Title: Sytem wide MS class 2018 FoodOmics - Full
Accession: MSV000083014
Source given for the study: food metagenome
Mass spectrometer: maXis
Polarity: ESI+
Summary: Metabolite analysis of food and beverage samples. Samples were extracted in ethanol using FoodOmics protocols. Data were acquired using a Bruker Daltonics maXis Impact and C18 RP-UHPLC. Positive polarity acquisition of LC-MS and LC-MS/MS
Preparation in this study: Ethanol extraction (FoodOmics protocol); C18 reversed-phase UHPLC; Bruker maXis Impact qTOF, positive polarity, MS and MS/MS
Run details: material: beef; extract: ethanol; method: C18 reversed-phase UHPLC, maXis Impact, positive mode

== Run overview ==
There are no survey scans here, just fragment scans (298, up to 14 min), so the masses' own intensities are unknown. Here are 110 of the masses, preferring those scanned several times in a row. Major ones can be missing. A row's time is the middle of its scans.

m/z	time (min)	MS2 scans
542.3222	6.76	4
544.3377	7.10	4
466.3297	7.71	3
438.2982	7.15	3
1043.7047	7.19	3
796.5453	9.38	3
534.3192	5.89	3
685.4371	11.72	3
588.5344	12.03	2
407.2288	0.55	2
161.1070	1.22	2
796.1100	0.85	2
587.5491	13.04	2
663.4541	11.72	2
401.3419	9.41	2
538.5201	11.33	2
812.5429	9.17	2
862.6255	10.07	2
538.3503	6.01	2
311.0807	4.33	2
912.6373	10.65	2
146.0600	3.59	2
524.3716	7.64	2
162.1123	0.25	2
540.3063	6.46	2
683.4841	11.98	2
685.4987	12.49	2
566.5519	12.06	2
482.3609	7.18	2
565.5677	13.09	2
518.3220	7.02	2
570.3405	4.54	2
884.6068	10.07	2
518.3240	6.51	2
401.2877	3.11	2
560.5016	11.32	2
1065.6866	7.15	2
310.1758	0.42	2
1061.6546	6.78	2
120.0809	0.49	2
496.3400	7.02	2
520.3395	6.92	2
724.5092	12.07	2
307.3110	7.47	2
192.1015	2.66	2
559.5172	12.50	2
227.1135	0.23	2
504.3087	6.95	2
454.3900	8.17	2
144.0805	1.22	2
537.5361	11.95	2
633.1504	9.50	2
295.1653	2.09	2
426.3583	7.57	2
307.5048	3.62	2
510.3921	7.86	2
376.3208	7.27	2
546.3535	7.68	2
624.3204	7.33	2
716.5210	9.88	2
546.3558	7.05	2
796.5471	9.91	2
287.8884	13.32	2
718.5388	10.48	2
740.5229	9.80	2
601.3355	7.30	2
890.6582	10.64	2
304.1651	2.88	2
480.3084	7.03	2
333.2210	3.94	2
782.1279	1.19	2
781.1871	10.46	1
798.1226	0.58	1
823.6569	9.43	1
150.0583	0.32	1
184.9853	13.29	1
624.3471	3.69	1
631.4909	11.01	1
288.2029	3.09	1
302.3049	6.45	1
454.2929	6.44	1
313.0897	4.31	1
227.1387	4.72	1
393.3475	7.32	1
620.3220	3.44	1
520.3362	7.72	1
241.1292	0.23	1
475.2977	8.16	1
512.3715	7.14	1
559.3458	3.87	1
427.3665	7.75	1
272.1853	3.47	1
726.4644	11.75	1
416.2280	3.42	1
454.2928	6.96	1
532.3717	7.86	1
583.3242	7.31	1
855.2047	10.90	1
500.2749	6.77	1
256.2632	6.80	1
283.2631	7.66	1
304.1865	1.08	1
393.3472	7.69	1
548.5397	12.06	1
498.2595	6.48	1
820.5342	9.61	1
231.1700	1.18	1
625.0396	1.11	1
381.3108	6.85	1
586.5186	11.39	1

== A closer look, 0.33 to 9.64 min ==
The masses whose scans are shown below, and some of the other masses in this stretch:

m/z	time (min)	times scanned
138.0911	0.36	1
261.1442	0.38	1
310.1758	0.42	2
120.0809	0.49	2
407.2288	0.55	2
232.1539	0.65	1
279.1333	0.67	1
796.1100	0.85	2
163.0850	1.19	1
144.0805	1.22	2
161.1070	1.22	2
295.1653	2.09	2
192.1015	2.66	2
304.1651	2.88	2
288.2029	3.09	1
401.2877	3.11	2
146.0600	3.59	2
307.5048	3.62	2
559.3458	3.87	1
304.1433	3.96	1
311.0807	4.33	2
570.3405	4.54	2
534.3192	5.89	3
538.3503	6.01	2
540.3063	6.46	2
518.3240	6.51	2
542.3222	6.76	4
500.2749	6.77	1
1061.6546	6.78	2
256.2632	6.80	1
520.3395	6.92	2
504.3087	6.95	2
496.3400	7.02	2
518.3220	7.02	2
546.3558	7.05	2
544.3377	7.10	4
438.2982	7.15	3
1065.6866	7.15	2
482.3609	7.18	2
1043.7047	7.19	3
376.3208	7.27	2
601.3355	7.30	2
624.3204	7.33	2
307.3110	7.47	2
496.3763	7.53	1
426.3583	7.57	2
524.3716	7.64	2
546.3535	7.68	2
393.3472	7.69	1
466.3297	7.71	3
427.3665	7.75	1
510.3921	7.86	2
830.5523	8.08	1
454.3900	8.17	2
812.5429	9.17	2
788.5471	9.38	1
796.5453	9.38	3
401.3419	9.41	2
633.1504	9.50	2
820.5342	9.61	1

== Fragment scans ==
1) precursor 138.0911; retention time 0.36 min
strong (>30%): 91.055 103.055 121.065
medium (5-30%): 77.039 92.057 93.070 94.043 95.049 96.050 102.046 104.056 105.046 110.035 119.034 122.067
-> [M+H]+ of C8H11NO. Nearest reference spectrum Tyramine, NCCc1ccc(O)cc1; the fit is partial, so an isomer is as likely. Class: Benzenoids > Benzene and substituted derivatives.

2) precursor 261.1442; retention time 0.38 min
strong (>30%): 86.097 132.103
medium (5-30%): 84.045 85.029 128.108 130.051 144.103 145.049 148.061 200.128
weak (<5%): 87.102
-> Likely formula C11H20N2O5 ([M+H]+, ion C11H21N2O5+). (p = 0.95). Likely class: Carboxylic acids and derivatives.
Structure candidates for C11H20N2O5 [M+H]+, most likely first:
  gamma-Glutamylleucine, CC(C)CC(NC(=O)CCC(N)C(=O)O)C(=O)O (22%)
  gamma-Glu-Ile, CCC(C)C(NC(=O)CCC(N)C(=O)O)C(=O)O (9%)
  2-[[(4S)-4-amino-4-carboxybutanoyl]amino]hexanoic acid, CCCCC(NC(=O)CCC(N)C(=O)O)C(=O)O (5%)
  Glu-Leu, CC(C)CC(NC(=O)C(N)CCC(=O)O)C(=O)O (4%)
  none of these (60%)

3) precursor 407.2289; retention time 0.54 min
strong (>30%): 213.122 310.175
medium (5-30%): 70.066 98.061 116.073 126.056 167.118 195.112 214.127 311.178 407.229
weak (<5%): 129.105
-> Likely formula C20H30N4O5 ([M+H]+, ion C20H31N4O5+). (p = 0.99).
Structure candidates for C20H30N4O5 [M+H]+, most likely first:
  O=C(O)C1CCCN1C(=O)C1CCCN1C(=O)C1CCCN1C(=O)C1CCCN1 (in silico) (22%)
  O=C(OC(=O)C1CCCN1C(=O)C1CCCN1)C1CCCN1C(=O)C1CCCN1 (4%)
  none of these (74%)

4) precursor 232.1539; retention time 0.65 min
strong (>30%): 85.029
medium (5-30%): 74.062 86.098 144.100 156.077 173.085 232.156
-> Composition C11H22NO4+; not identified further. (p = 0.98) Likely class: Fatty Acyls. A better scan would help confirm this.

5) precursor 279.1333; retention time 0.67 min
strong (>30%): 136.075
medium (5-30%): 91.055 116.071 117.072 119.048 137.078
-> Likely tyrosyl-proline, NC(Cc1ccc(O)cc1)C(=O)N1CCCC1C(=O)O or a close isomer (C14H18N2O4, [M+H]+). (p = 0.77) Likely class: Carboxylic acids and derivatives.

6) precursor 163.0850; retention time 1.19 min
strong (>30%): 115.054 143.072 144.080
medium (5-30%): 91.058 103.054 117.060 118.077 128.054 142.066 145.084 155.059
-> By mass alone: 115.054 C9H7+, 103.054 C8H7+. Formula: undetermined. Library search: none.

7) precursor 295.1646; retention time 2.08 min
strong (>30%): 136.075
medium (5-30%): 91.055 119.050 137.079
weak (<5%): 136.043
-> Fragment formulas: 136.075 C8H10NO+, 119.050 C8H7O+, 91.055 C7H7+. H-Tyr-Leu-OH, CC(C)CC(NC(=O)C(N)Cc1ccc(O)cc1)C(=O)O or a close isomer (C15H22N2O4, [M+H]+). (p = 0.95). Likely class: Carboxylic acids and derivatives.
Structure candidates for C15H22N2O4 [M+H]+, most likely first:
  H-Tyr-Leu-OH, CC(C)CC(NC(=O)C(N)Cc1ccc(O)cc1)C(=O)O (41%)
  H-Tyr-Ile-OH, CCC(C)C(NC(=O)C(N)Cc1ccc(O)cc1)C(=O)O (9%)
  none of these (50%)

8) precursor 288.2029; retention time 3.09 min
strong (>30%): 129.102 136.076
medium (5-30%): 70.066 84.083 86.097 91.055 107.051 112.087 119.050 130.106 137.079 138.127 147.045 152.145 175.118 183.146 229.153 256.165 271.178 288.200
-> Composition C12H26N5O3+; not identified further. (p = 0.93) Likely class: Carboxylic acids and derivatives.

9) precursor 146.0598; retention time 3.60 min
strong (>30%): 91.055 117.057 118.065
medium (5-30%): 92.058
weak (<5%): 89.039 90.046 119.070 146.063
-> Fragments: 118.065 C8H8N+, 91.055 C7H7+, 89.039 C7H5+. Composition C9H8NO+; not identified further. (p = 1.00)

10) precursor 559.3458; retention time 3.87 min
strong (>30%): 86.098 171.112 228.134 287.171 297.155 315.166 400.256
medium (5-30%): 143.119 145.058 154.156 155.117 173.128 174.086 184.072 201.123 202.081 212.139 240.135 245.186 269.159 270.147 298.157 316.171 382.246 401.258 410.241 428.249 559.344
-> Likely formula C25H46N6O8 ([M+H]+, ion C25H47N6O8+). (p = 0.95) Likely class: Carboxylic acids and derivatives.

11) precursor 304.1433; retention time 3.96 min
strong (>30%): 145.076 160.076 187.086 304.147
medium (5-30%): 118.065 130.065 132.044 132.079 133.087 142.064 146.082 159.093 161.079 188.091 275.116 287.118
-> Likely formula C19H17N3O ([M+H]+, ion C19H18N3O+). (p = 0.95).
Structure candidates for C19H17N3O [M+H]+, most likely first:
  O=C1Nc2ccccc2C12CCNC2c1c[nH]c2ccccc12 (in silico) (15%)
  none of these (85%)

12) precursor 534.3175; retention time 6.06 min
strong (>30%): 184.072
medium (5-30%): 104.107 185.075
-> Likely the lipid PC 18:2 (C26H48NO8P, [M+H]+). (p = 0.78)

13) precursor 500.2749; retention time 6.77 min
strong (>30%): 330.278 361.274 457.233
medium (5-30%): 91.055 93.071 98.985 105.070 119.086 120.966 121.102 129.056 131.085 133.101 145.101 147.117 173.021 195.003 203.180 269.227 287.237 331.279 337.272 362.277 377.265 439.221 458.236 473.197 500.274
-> Likely formula C23H44NO7P ([M+Na]+, ion C23H44NNaO7P+). (p = 0.86) Likely class: Glycerophospholipids. A better scan would help confirm this.

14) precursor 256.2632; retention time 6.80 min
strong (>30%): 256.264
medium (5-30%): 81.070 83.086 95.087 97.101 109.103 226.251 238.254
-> Mass differences fit H2O to 238.254. Likely formula C16H33NO ([M+H]+, ion C16H34NO+). (p = 0.78).
Structure candidates for C16H33NO [M+H]+, most likely first:
  CCCCCCCCCCCC=CCC(N)CO (in silico) (9%)
  16-aminohexadecan-2-one, CC(=O)CCCCCCCCCCCCCCN (6%)
  none of these (85%)

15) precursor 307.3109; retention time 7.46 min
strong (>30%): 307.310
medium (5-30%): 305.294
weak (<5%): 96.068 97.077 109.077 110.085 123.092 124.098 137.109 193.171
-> By mass alone: 123.092 C7H11N2+, 109.077 C6H9N2+. Ranked ion formulas (unconfirmed): C20H39N2+ 0.87. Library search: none.

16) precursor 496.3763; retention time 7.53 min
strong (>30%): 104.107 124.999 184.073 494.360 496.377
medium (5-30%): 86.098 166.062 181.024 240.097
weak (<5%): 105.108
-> Likely the lipid LPC O-17:0 (C25H54NO6P, [M+H]+). (p = 0.76)

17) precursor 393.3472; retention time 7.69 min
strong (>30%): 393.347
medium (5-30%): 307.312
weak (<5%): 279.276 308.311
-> Best ion formula, uncertain: C24H45N2O2+. (p = 0.81)

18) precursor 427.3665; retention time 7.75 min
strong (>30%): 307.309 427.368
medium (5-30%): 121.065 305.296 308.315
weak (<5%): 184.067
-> Best ion formula, uncertain: C28H47N2O+. (p = 0.85)

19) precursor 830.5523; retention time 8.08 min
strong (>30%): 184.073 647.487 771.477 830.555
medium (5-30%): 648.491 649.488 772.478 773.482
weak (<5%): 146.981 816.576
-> Mass differences fit C3H9N to 771.477. Best ion formula, uncertain: C42H82NNaO11P+. (p = 0.81)

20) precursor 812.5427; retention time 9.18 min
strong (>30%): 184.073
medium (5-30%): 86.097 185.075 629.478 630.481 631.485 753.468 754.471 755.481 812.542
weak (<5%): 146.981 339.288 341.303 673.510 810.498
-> Mass differences fit C3H9N to 753.468. Best ion formula, uncertain: C42H80NNaO10P+. (p = 0.62) Likely class: Glycerophospholipids.

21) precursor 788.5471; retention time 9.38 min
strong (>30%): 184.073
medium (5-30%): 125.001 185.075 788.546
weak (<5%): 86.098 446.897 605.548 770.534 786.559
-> Likely the lipid PS 36:2 (C42H78NO10P, [M+H]+). (p = 0.85)

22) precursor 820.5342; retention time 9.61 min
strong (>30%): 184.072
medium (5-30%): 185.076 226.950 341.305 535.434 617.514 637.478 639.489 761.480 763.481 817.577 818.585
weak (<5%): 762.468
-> Assigned ions: 617.514 C39H69O5+, 535.434 C33H59O5+, 341.305 C21H41O3+. Best ion formula, uncertain: C42H79NO12P+.

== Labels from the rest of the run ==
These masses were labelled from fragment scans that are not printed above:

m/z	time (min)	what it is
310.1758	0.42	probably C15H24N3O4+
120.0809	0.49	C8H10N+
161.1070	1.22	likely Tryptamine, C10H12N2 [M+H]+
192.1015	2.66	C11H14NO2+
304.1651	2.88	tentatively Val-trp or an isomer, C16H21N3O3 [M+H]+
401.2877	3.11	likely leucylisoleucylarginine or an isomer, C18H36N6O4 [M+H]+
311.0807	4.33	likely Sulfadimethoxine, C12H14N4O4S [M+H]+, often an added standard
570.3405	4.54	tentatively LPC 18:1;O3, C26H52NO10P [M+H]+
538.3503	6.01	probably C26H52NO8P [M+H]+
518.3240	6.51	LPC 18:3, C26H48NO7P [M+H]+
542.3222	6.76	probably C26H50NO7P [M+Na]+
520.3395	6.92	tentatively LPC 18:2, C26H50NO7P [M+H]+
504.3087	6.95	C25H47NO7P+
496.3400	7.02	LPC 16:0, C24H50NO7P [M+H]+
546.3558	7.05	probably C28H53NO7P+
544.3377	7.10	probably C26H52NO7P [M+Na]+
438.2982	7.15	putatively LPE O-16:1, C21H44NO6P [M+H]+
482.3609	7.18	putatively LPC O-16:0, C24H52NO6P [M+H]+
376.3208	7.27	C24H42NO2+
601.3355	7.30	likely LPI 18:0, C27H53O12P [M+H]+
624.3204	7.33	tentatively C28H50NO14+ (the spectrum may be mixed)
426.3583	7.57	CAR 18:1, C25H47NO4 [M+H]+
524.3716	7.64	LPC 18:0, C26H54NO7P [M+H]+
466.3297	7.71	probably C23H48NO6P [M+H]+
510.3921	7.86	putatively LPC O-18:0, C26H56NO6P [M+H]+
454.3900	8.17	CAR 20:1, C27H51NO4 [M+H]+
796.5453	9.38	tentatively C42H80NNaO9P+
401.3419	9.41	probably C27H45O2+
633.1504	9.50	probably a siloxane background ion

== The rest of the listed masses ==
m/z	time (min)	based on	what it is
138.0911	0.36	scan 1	tentatively Tyramine or an isomer, C8H11NO [M+H]+
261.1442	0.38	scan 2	probably C11H20N2O5 [M+H]+
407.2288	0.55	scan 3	probably C20H30N4O5 [M+H]+
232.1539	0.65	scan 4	probably C11H22NO4+
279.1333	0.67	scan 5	likely tyrosyl-proline or an isomer, C14H18N2O4 [M+H]+
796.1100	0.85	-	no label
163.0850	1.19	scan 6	no label
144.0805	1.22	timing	probably [M+H-NH3]+ of the molecule that gives 161.1070 (likely Tryptamine)
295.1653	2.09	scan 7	H-Tyr-Leu-OH or an isomer, C15H22N2O4 [M+H]+
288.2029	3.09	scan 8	C12H26N5O3+
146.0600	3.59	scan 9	C9H8NO+
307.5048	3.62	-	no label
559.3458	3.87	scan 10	probably C25H46N6O8 [M+H]+
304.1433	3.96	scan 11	probably C19H17N3O [M+H]+
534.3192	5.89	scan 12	likely PC 18:2, C26H48NO8P [M+H]+
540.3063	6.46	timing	probably [M+Na]+ of the molecule that gives 518.3240 (LPC 18:3)
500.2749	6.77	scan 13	probably C23H44NO7P [M+Na]+
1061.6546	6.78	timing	probably [2M+Na]+ of the molecule that gives 542.3222 (C26H50NO7P)
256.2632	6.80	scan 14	probably C16H33NO [M+H]+
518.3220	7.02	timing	probably [M+Na]+ of the molecule that gives 496.3400 (LPC 16:0)
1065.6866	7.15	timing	probably [2M+Na]+ of the molecule that gives 544.3377 (C26H52NO7P)
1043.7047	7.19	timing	probably [2M+H]+ of the molecule that gives 544.3377 (C26H52NO7P)
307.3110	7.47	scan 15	no label
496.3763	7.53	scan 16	likely LPC O-17:0, C25H54NO6P [M+H]+
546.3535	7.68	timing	probably [M+Na]+ of the molecule that gives 524.3716 (LPC 18:0)
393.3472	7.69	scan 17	tentatively C24H45N2O2+
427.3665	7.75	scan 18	tentatively C28H47N2O+
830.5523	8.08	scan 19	tentatively C42H82NNaO11P+
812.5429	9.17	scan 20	tentatively C42H80NNaO10P+
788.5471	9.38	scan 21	likely PS 36:2, C42H78NO10P [M+H]+
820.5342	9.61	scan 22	tentatively C42H79NO12P+

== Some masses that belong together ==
- At 1.22 min, 2 masses probably come from one molecule, likely Tryptamine (C10H12N2): 161.1070 [M+H]+ and 144.0805 [M+H-NH3]+.
- At 6.51 min, 2 masses probably come from one molecule, LPC 18:3 (C26H48NO7P): 518.3240 [M+H]+ and 540.3063 [M+Na]+.
- At 6.76 min, 2 masses probably come from one molecule, C26H50NO7P: 542.3222 [M+Na]+ and 1061.6546 [2M+Na]+.
- At 7.02 min, 2 masses probably come from one molecule, LPC 16:0 (C24H50NO7P): 496.3400 [M+H]+ and 518.3220 [M+Na]+.
- At 7.10 min, 3 masses probably come from one molecule, C26H52NO7P: 544.3377 [M+Na]+, 1043.7047 [2M+H]+ and 1065.6866 [2M+Na]+.
- At 7.64 min, 2 masses probably come from one molecule, LPC 18:0 (C26H54NO7P): 524.3716 [M+H]+ and 546.3535 [M+Na]+.